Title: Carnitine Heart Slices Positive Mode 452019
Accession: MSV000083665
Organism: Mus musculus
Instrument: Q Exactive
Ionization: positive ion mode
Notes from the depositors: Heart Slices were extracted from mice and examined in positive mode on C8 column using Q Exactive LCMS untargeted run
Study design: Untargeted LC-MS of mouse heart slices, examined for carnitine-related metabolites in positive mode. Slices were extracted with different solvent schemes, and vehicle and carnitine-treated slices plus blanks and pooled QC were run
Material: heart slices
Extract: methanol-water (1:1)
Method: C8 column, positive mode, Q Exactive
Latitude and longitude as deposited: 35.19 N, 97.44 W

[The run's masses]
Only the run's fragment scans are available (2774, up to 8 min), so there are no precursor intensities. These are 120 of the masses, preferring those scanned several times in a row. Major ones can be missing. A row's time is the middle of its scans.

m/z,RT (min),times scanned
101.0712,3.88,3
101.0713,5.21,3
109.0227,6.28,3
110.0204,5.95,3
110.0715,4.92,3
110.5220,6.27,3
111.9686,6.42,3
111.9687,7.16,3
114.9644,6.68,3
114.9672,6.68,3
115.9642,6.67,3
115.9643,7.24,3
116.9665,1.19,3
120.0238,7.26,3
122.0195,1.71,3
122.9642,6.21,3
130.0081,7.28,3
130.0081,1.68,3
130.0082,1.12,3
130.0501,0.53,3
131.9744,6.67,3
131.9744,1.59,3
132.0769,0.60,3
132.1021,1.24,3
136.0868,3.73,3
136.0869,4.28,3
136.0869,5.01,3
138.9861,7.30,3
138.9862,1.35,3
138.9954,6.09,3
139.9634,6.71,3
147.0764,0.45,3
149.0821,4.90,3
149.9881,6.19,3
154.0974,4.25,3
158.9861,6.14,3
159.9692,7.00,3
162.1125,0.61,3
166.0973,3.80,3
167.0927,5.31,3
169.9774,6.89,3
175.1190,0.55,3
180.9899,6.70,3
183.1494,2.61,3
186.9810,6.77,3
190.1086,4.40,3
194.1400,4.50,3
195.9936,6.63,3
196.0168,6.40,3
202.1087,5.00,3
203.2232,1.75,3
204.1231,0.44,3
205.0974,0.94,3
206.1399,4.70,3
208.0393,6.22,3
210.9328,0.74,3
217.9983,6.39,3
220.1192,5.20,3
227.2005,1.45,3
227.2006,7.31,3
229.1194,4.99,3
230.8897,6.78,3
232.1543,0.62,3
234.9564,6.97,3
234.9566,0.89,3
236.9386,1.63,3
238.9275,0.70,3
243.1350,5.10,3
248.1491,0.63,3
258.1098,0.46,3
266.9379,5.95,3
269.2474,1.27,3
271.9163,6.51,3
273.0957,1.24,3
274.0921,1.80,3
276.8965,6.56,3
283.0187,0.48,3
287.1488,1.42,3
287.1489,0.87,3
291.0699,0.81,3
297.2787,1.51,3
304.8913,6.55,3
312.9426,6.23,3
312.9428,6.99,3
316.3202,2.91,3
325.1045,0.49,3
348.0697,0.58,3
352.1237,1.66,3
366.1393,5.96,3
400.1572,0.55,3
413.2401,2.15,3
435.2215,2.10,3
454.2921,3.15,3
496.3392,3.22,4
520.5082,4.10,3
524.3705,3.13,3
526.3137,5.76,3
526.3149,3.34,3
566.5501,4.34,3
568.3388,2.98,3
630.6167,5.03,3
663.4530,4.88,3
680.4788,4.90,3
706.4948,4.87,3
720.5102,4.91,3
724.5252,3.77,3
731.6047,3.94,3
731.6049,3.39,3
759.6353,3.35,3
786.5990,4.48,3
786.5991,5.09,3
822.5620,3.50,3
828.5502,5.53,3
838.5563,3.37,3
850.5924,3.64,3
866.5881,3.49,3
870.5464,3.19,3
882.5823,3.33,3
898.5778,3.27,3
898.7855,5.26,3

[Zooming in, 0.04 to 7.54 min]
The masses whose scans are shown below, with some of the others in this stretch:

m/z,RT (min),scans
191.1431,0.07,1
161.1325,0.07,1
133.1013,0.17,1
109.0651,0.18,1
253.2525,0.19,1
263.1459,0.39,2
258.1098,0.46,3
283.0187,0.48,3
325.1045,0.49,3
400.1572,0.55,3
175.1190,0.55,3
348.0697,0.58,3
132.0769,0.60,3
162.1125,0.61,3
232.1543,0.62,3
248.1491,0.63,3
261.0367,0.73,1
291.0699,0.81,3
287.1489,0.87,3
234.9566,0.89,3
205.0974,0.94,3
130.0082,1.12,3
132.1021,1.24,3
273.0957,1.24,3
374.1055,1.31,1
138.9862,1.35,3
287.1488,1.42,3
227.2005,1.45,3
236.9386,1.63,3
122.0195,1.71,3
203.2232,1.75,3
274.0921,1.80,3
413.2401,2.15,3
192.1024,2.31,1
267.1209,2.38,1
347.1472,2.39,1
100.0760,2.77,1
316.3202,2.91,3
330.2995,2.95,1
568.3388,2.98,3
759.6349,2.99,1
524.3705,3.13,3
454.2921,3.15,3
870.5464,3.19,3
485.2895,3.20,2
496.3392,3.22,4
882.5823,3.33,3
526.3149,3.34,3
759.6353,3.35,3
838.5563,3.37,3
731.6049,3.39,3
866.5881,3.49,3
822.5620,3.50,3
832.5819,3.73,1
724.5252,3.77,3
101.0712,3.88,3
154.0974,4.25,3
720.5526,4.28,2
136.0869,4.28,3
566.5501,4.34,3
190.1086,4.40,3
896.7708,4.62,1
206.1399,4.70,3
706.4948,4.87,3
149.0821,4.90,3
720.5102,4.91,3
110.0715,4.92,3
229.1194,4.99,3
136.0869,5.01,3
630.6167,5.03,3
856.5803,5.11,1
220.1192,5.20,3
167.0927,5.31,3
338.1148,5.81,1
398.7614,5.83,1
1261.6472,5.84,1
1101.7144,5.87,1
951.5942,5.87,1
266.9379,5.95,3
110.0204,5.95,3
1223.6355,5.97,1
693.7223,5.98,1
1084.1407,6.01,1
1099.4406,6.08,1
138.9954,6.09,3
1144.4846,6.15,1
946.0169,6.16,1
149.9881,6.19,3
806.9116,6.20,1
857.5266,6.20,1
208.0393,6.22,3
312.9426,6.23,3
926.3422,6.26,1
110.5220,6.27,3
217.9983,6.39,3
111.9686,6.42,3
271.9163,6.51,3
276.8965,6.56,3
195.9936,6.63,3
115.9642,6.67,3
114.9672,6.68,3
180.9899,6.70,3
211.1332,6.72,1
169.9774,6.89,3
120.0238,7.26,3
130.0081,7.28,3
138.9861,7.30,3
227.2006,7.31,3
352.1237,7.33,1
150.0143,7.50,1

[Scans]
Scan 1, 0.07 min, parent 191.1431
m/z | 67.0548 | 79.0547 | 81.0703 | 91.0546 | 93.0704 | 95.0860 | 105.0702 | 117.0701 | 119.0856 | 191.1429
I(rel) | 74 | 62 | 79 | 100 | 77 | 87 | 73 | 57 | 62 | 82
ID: The ion is C13H19O+.
Annotated peaks: 191.1429 precursor; 119.0856 C9H11+ (loss of C4H8O); 117.0701 C9H9+ (loss of C4H10O); 105.0702 C8H9+ (loss of C5H10O); 95.0860 C7H11+ (loss of C6H8O); 93.0704 C7H9+ (loss of C6H10O); 91.0546 C7H7+ (loss of C6H12O); 81.0703 C6H9+ (loss of C7H10O); 79.0547 C6H7+ (loss of C7H12O); 67.0548 C5H7+ (loss of C8H12O)

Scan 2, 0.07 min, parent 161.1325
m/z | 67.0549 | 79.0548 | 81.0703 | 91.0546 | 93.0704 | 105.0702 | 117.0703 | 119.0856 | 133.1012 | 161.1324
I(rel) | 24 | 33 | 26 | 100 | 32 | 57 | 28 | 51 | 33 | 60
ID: The ion is C12H17+.
Annotated peaks: 161.1324 precursor; 133.1012 C10H13+ (loss of C2H4); 119.0856 C9H11+ (loss of C3H6); 117.0703 C9H9+ (loss of C3H8); 105.0702 C8H9+ (loss of C4H8); 93.0704 C7H9+ (loss of C5H8); 91.0546 C7H7+ (loss of C5H10); 81.0703 C6H9+ (loss of C6H8); 79.0548 C6H7+ (loss of C6H10); 67.0549 C5H7+ (loss of C7H10)

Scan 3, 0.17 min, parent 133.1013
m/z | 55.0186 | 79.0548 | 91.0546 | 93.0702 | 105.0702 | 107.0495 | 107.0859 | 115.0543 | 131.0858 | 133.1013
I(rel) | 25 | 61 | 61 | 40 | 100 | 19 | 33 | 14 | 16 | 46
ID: The ion is C10H13+.
Annotated peaks: 133.1013 precursor; 107.0859 C8H11+ (loss of C2H2); 105.0702 C8H9+ (loss of C2H4); 93.0702 C7H9+ (loss of C3H4); 91.0546 C7H7+ (loss of C3H6); 79.0548 C6H7+ (loss of C4H6)

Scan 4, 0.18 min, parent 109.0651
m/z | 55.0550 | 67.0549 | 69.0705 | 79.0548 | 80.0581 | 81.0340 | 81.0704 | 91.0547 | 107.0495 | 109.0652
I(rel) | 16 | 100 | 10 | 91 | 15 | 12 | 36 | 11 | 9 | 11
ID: The ion is C7H9O+.
Annotated peaks: 109.0652 precursor; 91.0547 C7H7+ (loss of H2O); 81.0704 C6H9+ (loss of CO); 81.0340 C5H5O+ (loss of C2H4); 79.0548 C6H7+ (loss of CH2O); 67.0549 C5H7+ (loss of C2H2O); 55.0550 C4H7+ (loss of C3H2O)

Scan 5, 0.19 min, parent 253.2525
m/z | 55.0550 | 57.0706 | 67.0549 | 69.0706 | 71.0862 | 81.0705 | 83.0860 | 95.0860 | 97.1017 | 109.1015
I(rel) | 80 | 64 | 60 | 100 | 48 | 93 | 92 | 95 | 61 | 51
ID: The ion is C17H33O+.
Annotated peaks: 109.1015 C8H13+ (loss of C9H20O); 97.1017 C7H13+ (loss of C10H20O); 95.0860 C7H11+ (loss of C10H22O); 83.0860 C6H11+ (loss of C11H22O); 81.0705 C6H9+ (loss of C11H24O); 71.0862 C5H11+ (loss of C12H22O); 69.0706 C5H9+ (loss of C12H24O); 67.0549 C5H7+ (loss of C12H26O); 57.0706 C4H9+ (loss of C13H24O); 55.0550 C4H7+ (loss of C13H26O)

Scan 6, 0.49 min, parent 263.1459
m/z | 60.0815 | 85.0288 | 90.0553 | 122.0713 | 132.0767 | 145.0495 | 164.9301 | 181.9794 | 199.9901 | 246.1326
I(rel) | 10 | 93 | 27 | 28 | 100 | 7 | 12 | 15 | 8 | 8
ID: [2M+H]+ of C4H9N3O2; best candidate, uncertain: Creatine, CN(CC(=O)O)C(=N)N. Another ion of the same compound would help confirm this.
Annotated peaks: 132.0767 C4H10N3O2+ (loss of C4H9N3O2); 122.0713 C6H8N3+; 90.0553 C3H8NO2+ (loss of C5H11N5O2); 85.0288 C4H5O2+ (loss of C4H14N6O2); 60.0815 C3H10N+

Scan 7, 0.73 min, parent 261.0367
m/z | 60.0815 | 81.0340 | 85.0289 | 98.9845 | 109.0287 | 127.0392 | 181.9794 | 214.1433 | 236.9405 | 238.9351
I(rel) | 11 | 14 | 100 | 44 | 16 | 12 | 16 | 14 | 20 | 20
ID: Ion C6H14O9P+, likely [M+H]+ of C6H13O9P; structure open.
Annotated peaks: 127.0392 C6H7O3+; 109.0287 C6H5O2+; 98.9845 H4O4P+ (loss of C6H10O5); 85.0289 C4H5O2+; 81.0340 C5H5O+

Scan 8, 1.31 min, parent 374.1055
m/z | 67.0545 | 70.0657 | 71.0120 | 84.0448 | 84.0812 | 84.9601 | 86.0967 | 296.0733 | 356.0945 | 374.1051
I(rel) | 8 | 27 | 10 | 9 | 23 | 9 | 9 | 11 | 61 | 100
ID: The ion is C13H21NNaO10+. This scan alone may not settle the call.
Annotated peaks: 374.1051 precursor; 86.0967 C5H12N+; 84.0812 C5H10N+; 84.0448 C4H6NO+; 71.0120 C3H3O2+; 70.0657 C4H8N+; 67.0545 C5H7+

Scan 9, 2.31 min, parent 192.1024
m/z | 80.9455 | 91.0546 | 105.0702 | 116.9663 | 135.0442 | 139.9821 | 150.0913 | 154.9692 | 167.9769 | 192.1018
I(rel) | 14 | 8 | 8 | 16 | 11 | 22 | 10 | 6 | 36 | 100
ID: Tentative composition C11H14NO2+. The call may need more than this one scan.

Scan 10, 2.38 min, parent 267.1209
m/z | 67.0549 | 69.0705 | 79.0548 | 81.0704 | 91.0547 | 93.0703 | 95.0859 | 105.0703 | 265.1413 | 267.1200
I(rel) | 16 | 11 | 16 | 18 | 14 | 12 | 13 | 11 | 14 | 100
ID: Level 3: related to the [M+H]+ ion of 1,5,9-trihydroxy-5,7,7-trimethyl-4,5a,6,8,8a,9-hexahydro-1H-azuleno[5,6-c]furan-3-one, CC1(C)CC2C(O)C3=C(CC(C)(O)C2C1)C(=O)OC3O, with -CH4 (-16.0313 Da). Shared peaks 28, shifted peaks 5. So [M+H]+ of C14H18O5. The formula is firmer than the structure.
Annotated peaks: 105.0703 C8H9+ (loss of C6H10O5); 95.0859 C7H11+ (loss of C7H8O5); 93.0703 C7H9+ (loss of C7H10O5); 91.0547 C7H7+ (loss of C7H12O5); 81.0704 C6H9+ (loss of C8H10O5); 79.0548 C6H7+ (loss of C8H12O5); 69.0705 C5H9+ (loss of C9H10O5); 67.0549 C5H7+

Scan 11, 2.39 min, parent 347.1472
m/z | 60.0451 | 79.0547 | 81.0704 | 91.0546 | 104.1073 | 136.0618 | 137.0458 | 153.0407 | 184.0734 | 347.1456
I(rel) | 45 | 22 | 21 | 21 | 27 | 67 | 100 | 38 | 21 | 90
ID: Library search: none. No formula scored well. Small ions: 104.1073 C5H14NO+, 91.0546 C7H7+, 81.0704 C6H9+, 79.0547 C6H7+, 60.0451 C2H6NO+.

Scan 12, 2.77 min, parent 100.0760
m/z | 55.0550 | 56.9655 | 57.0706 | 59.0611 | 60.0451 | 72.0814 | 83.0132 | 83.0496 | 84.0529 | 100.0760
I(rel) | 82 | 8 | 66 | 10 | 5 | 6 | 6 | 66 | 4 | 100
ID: The ion is C5H10NO+.
Annotated peaks: 100.0760 precursor; 83.0496 C5H7O+ (loss of NH3); 72.0814 C4H10N+ (loss of CO); 60.0451 C2H6NO+ (loss of C3H4); 57.0706 C4H9+ (loss of HNCO); 55.0550 C4H7+ (loss of CH3NO)

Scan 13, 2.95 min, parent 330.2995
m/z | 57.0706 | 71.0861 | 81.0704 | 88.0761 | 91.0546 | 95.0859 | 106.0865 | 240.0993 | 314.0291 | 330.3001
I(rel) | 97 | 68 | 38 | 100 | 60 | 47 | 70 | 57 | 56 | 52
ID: The ion is C19H40NO3+.
Annotated peaks: 330.3001 precursor; 95.0859 C7H11+; 91.0546 C7H7+; 81.0704 C6H9+; 71.0861 C5H11+; 57.0706 C4H9+

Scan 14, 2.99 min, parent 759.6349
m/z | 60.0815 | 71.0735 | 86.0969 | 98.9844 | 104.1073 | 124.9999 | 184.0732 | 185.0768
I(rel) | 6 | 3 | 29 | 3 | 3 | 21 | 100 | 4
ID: [M+H]+ of SM 38:1;O2, C43H87N2O6P (rule-based lipid annotation).
Annotated peaks: 184.0732 C5H15NO4P+; 124.9999 C2H6O4P+; 86.0969 C5H12N+; 60.0815 C3H10N+

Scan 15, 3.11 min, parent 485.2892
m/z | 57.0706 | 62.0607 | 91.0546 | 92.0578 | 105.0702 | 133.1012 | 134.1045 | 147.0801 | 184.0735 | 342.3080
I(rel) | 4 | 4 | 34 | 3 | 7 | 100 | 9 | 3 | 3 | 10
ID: [M+H]+ of C29H40O6; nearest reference CCCc1ccc(C2OC(C(O)CO)C3OC(c4ccc(CCC)cc4)OC(CCC)C3O2)cc1, or a close isomer. Compound class: Benzenoids / Benzene and substituted derivatives.
Annotated peaks: 147.0801 C10H11O+; 133.1012 C10H13+; 105.0702 C8H9+; 91.0546 C7H7+

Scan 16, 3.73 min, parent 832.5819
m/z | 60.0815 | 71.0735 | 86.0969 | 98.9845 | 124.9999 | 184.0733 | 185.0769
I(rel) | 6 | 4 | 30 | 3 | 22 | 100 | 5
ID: The ion is C46H84NNaO8P+. Likely class: Glycerophospholipids. Another ion of the same compound would help confirm this.
Annotated peaks: 86.0969 C5H12N+; 60.0815 C3H10N+

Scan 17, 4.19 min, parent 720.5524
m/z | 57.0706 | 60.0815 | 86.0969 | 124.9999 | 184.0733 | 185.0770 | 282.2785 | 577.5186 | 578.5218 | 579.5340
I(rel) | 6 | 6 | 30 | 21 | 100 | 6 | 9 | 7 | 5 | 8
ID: The ion is C39H79NO8P+. Likely class: Glycerophospholipids.
Annotated peaks: 579.5340 C37H71O4+ (loss of C2H8NO4P); 577.5186 C37H69O4+; 184.0733 C5H15NO4P+; 124.9999 C2H6O4P+; 86.0969 C5H12N+; 60.0815 C3H10N+; 57.0706 C4H9+

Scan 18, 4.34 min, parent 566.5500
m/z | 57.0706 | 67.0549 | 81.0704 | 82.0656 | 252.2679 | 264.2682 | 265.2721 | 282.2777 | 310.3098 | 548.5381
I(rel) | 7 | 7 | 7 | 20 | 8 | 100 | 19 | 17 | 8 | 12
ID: [M+H]+ of C36H71NO3. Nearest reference: Cer 18:1;O2/18:0; the fit is partial. Double-bond positions are not determined. (ceramide).
Annotated peaks: 264.2682 C18H34N+; 82.0656 C5H8N+; 81.0704 C6H9+; 67.0549 C5H7+

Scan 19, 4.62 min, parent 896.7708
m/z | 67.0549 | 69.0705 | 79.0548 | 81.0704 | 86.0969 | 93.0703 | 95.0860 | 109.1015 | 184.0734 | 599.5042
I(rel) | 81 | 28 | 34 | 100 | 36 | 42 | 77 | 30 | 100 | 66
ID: The ion is best explained as C57H102NO6+.
Annotated peaks: 599.5042 C39H67O4+; 109.1015 C8H13+; 95.0860 C7H11+; 93.0703 C7H9+; 86.0969 C5H12N+; 81.0704 C6H9+; 79.0548 C6H7+; 69.0705 C5H9+; 67.0549 C5H7+

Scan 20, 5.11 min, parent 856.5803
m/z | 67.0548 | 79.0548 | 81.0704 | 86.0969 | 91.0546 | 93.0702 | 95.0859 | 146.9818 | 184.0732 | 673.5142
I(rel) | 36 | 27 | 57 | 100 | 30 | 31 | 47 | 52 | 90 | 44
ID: [M+Na]+ of PC 40:6, C48H84NO8P. Another ion of the same compound would help confirm this.
Annotated peaks: 146.9818 C2H5NaO4P+; 95.0859 C7H11+; 93.0702 C7H9+; 91.0546 C7H7+; 86.0969 C5H12N+; 81.0704 C6H9+; 79.0548 C6H7+; 67.0548 C5H7+

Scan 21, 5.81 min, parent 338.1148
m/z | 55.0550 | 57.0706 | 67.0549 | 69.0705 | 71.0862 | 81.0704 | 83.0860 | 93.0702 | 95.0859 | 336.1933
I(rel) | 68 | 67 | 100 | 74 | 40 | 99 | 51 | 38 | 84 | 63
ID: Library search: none. Formula candidates: C16H21NO5P+, score 0.54; C17H21ClNO4+, score 0.14. Top candidate: [M+H]+ of C16H20NO5P. Under C16H21NO5P+: peaks explained: 95.0859 C7H11+, 93.0702 C7H9+, 83.0860 C6H11+, 81.0704 C6H9+, 71.0862 C5H11+, 69.0705 C5H9+, 67.0549 C5H7+, 57.0706 C4H9+, 55.0550 C4H7+.

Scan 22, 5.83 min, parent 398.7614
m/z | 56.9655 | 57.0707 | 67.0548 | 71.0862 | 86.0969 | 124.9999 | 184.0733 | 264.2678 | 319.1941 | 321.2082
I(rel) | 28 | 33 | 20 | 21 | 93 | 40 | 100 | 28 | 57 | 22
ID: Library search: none. No formula scored well. Small ions: 86.0969 C5H12N+, 71.0862 C5H11+, 67.0548 C5H7+, 57.0707 C4H9+.

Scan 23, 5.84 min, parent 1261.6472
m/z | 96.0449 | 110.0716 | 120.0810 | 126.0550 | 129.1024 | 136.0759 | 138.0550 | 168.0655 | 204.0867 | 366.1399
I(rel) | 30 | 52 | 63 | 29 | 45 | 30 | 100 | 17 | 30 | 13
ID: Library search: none. No formula scored well. Small ions: 136.0759 C8H10NO+, 129.1024 C6H13N2O+, 120.0810 C8H10N+, 110.0716 C5H8N3+, 96.0449 C5H6NO+.

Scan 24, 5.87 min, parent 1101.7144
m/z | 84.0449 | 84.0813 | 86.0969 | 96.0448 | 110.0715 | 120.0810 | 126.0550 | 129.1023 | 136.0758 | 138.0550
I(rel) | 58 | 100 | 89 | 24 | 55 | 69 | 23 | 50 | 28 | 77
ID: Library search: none. No formula scored well. Small ions: 120.0810 C8H10N+, 110.0715 C5H8N3+, 96.0448 C5H6NO+, 86.0969 C5H12N+, 84.0813 C5H10N+, 84.0449 C4H6NO+.

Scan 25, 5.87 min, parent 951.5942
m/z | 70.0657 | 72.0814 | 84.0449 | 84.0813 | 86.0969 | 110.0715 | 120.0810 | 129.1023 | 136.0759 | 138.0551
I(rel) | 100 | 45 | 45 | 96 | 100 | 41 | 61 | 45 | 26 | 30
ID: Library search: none. No formula scored well. Small ions: 138.0551 C7H8NO2+, 136.0759 C8H10NO+, 120.0810 C8H10N+, 110.0715 C5H8N3+, 86.0969 C5H12N+, 84.0813 C5H10N+, 84.0449 C4H6NO+, 72.0814 C4H10N+, 70.0657 C4H8N+.

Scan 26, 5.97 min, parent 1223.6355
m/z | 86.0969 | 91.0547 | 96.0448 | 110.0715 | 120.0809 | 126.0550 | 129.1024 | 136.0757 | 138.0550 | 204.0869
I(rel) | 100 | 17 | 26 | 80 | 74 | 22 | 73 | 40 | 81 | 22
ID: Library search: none. No formula scored well. Small ions: 129.1024 C6H13N2O+, 120.0809 C8H10N+, 110.0715 C5H8N3+, 96.0448 C5H6NO+, 91.0547 C7H7+, 86.0969 C5H12N+.

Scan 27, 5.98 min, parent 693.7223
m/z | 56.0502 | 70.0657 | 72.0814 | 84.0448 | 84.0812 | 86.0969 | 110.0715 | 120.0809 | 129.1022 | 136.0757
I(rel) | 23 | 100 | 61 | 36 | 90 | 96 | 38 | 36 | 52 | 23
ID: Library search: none. Formula candidates: C45H93N2O2+, score 0.42. Small ions: 120.0809 C8H10N+, 110.0715 C5H8N3+, 86.0969 C5H12N+, 84.0812 C5H10N+, 84.0448 C4H6NO+, 72.0814 C4H10N+, 70.0657 C4H8N+, 56.0502 C3H6N+.

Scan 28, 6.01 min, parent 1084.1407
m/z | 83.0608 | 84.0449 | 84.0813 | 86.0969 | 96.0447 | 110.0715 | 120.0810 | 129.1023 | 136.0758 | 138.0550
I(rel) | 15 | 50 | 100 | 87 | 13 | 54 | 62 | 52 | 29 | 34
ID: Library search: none. No formula scored well. Small ions: 136.0758 C8H10NO+, 129.1023 C6H13N2O+, 120.0810 C8H10N+, 110.0715 C5H8N3+, 96.0447 C5H6NO+, 86.0969 C5H12N+, 84.0813 C5H10N+, 84.0449 C4H6NO+, 83.0608 C4H7N2+.

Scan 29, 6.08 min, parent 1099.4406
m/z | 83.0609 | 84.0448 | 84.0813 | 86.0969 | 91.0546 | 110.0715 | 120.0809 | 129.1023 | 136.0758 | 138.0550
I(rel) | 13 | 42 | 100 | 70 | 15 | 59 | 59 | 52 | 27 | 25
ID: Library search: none. No formula scored well. Small ions: 136.0758 C8H10NO+, 120.0809 C8H10N+, 110.0715 C5H8N3+, 91.0546 C7H7+, 86.0969 C5H12N+, 84.0813 C5H10N+, 84.0448 C4H6NO+, 83.0609 C4H7N2+.

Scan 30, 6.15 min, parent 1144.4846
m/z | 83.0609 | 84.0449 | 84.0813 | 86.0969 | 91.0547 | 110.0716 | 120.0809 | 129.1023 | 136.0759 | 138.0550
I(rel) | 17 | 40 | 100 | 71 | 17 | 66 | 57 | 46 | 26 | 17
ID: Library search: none. No formula scored well. Small ions: 136.0759 C8H10NO+, 129.1023 C6H13N2O+, 120.0809 C8H10N+, 110.0716 C5H8N3+, 91.0547 C7H7+, 86.0969 C5H12N+, 84.0813 C5H10N+, 84.0449 C4H6NO+, 83.0609 C4H7N2+.

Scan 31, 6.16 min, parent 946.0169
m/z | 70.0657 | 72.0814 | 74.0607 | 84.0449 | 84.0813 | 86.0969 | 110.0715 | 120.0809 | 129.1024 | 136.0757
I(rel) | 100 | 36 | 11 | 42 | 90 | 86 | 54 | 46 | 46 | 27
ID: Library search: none. No formula scored well. Small ions: 129.1024 C6H13N2O+, 120.0809 C8H10N+, 110.0715 C5H8N3+, 86.0969 C5H12N+, 84.0813 C5H10N+, 84.0449 C4H6NO+, 74.0607 C3H8NO+, 72.0814 C4H10N+, 70.0657 C4H8N+.

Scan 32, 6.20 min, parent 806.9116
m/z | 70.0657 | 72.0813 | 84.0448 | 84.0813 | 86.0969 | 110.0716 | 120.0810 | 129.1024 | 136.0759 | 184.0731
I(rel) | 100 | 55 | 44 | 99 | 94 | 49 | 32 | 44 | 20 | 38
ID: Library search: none. No formula scored well. Small ions: 136.0759 C8H10NO+, 129.1024 C6H13N2O+, 120.0810 C8H10N+, 110.0716 C5H8N3+, 86.0969 C5H12N+, 84.0813 C5H10N+, 84.0448 C4H6NO+, 72.0813 C4H10N+, 70.0657 C4H8N+.

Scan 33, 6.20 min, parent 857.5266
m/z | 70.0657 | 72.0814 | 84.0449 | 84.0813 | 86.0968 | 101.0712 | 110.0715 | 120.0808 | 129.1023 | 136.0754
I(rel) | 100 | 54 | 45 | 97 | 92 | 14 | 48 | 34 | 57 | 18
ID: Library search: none. No formula scored well. Small ions: 120.0808 C8H10N+, 110.0715 C5H8N3+, 101.0712 C4H9N2O+, 86.0968 C5H12N+, 84.0813 C5H10N+, 84.0449 C4H6NO+, 72.0814 C4H10N+, 70.0657 C4H8N+.

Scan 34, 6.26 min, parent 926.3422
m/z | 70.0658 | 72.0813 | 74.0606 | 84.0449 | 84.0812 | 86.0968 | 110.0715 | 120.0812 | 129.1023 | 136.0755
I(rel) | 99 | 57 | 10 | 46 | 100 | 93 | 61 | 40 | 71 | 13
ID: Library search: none. No formula scored well. Small ions: 129.1023 C6H13N2O+, 120.0812 C8H10N+, 110.0715 C5H8N3+, 86.0968 C5H12N+, 84.0812 C5H10N+, 84.0449 C4H6NO+, 74.0606 C3H8NO+, 72.0813 C4H10N+, 70.0658 C4H8N+.

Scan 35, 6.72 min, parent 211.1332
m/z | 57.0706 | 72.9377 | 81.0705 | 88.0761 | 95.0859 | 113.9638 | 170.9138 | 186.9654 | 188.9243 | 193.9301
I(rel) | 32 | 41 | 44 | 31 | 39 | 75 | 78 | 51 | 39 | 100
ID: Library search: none. No formula scored well. Small ions: 95.0859 C7H11+, 88.0761 C4H10NO+, 81.0705 C6H9+, 57.0706 C4H9+.

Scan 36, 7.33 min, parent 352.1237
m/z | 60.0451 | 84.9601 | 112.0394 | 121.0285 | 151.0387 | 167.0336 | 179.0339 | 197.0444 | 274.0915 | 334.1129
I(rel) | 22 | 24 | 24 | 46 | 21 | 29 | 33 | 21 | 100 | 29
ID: Ion C13H22NO10+, likely [M+H]+ of C13H21NO10; structure open. Likely class: Organooxygen compounds.
Possible structures for C13H21NO10 [M+H]+ (probability): N-Acetyl-9-O-acetylneuraminic acid, CC(=O)NC1C(O)CC(O)(C(=O)O)OC1C(O)C(O)COC(C)=O (0.28); CC(=O)NC1C(OC(C)=O)CC(O)(C(=O)O)OC1C(O)C(O)CO (0.12); 7-O-Acetyl-N-acetylneuraminic acid, CC(=O)NC1C(O)CC(O)(C(=O)O)OC1C(OC(C)=O)C(O)CO (0.07); CC(=O)NC1C(O)CC(OC(C)=O)(C(=O)O)OC1C(O)C(O)CO (0.04); CC(=O)N(C(C)=O)C1C(O)CC(O)(C(=O)O)OC1C(O)C(O)CO (0.03); not listed (0.46)
Annotated peaks: 334.1129 C13H20NO9+ (loss of H2O); 179.0339 C9H7O4+; 167.0336 C8H7O4+; 151.0387 C8H7O3+; 121.0285 C7H5O2+; 112.0394 C5H6NO2+; 60.0451 C2H6NO+

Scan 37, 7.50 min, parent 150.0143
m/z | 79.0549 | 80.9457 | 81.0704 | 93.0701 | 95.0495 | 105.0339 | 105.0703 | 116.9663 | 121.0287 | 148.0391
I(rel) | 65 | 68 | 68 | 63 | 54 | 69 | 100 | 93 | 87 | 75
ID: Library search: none. No formula scored well.

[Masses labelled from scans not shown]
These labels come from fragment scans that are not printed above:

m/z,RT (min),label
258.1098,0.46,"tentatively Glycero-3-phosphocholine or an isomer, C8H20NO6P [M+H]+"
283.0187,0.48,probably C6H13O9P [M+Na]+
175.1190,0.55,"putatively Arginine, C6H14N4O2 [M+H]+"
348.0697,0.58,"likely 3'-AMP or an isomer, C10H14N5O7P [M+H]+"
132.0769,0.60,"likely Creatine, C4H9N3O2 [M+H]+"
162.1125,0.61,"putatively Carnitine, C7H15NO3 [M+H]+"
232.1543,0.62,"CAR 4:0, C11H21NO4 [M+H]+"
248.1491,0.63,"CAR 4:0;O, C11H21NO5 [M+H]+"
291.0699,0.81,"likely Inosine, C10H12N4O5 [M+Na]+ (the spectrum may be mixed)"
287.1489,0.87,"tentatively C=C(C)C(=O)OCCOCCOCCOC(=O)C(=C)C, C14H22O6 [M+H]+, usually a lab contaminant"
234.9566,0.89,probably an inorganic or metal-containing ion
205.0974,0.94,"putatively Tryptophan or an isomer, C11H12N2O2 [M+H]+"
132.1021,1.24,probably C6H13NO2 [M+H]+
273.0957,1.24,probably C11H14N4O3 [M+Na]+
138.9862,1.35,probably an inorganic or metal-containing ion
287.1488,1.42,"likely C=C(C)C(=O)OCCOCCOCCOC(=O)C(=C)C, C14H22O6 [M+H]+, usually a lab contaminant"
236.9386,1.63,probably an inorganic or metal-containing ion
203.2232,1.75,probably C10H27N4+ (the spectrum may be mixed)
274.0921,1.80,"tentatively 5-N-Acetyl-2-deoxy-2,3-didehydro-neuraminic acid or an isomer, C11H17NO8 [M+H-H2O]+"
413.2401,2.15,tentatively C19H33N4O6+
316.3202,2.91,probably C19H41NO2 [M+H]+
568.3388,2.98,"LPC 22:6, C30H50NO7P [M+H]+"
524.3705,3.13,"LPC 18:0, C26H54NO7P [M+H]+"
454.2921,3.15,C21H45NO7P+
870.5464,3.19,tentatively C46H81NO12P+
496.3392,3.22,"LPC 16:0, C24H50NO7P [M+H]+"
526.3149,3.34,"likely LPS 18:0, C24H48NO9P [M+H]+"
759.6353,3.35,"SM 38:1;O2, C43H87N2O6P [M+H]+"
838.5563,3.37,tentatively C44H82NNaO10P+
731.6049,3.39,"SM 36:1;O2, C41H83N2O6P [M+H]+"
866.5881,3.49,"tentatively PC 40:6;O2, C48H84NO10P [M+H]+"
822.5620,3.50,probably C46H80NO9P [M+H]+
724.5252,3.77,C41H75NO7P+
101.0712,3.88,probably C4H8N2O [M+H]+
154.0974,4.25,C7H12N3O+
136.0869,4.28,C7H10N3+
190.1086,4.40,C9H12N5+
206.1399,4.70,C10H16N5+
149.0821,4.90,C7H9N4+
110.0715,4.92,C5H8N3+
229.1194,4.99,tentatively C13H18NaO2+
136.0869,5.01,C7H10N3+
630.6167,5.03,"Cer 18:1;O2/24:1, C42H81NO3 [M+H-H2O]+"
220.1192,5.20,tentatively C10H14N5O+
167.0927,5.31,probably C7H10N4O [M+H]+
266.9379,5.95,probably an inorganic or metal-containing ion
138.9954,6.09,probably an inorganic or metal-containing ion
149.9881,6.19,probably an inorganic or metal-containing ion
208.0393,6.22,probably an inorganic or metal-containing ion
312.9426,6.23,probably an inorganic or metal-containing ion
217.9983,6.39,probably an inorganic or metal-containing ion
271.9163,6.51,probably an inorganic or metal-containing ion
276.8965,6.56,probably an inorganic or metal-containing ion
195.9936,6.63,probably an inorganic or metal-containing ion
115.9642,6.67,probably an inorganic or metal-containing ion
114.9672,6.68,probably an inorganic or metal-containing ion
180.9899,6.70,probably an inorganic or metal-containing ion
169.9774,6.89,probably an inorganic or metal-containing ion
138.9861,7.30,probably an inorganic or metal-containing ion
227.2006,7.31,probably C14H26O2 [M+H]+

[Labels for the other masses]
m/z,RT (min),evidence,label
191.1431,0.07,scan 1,C13H19O+
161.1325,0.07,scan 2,C12H17+
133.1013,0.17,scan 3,C10H13+
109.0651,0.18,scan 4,C7H9O+
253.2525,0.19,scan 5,C17H33O+
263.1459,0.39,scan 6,"tentatively Creatine, C4H9N3O2 [2M+H]+"
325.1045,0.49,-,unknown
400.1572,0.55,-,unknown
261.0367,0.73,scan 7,probably C6H13O9P [M+H]+
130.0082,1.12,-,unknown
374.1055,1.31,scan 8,probably C13H21NNaO10+
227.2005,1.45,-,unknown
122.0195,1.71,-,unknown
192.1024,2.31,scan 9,tentatively C11H14NO2+
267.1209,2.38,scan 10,probably C14H18O5 [M+H]+
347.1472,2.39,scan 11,unknown
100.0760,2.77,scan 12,C5H10NO+
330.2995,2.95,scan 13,C19H40NO3+
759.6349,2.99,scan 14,"SM 38:1;O2, C43H87N2O6P [M+H]+"
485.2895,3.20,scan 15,"tentatively CCCc1ccc(C2OC(C(O)CO)C3OC(c4ccc(CCC)cc4)OC(CCC)C3O2)cc1 or an isomer, C29H40O6 [M+H]+"
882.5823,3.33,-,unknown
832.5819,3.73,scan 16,probably C46H84NNaO8P+
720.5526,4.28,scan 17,C39H79NO8P+
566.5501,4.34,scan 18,"tentatively Cer 18:1;O2/18:0 or an isomer, C36H71NO3 [M+H]+"
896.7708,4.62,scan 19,C57H102NO6+
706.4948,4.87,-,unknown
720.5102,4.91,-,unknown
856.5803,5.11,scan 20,"likely PC 40:6, C48H84NO8P [M+Na]+"
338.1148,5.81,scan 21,unknown
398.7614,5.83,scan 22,unknown
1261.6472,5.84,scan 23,unknown
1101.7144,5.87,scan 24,unknown
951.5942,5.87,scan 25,unknown
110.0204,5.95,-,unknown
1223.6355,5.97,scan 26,unknown
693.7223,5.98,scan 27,unknown
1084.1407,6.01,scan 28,unknown
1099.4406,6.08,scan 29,unknown
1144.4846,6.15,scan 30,unknown
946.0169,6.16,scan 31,unknown
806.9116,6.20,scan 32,unknown
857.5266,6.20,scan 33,unknown
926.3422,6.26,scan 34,unknown
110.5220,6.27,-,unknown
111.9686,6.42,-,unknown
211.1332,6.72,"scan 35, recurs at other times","unknown (perhaps background, or a peak's tail)"
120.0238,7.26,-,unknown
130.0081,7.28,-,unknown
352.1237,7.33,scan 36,probably C13H21NO10 [M+H]+
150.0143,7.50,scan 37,unknown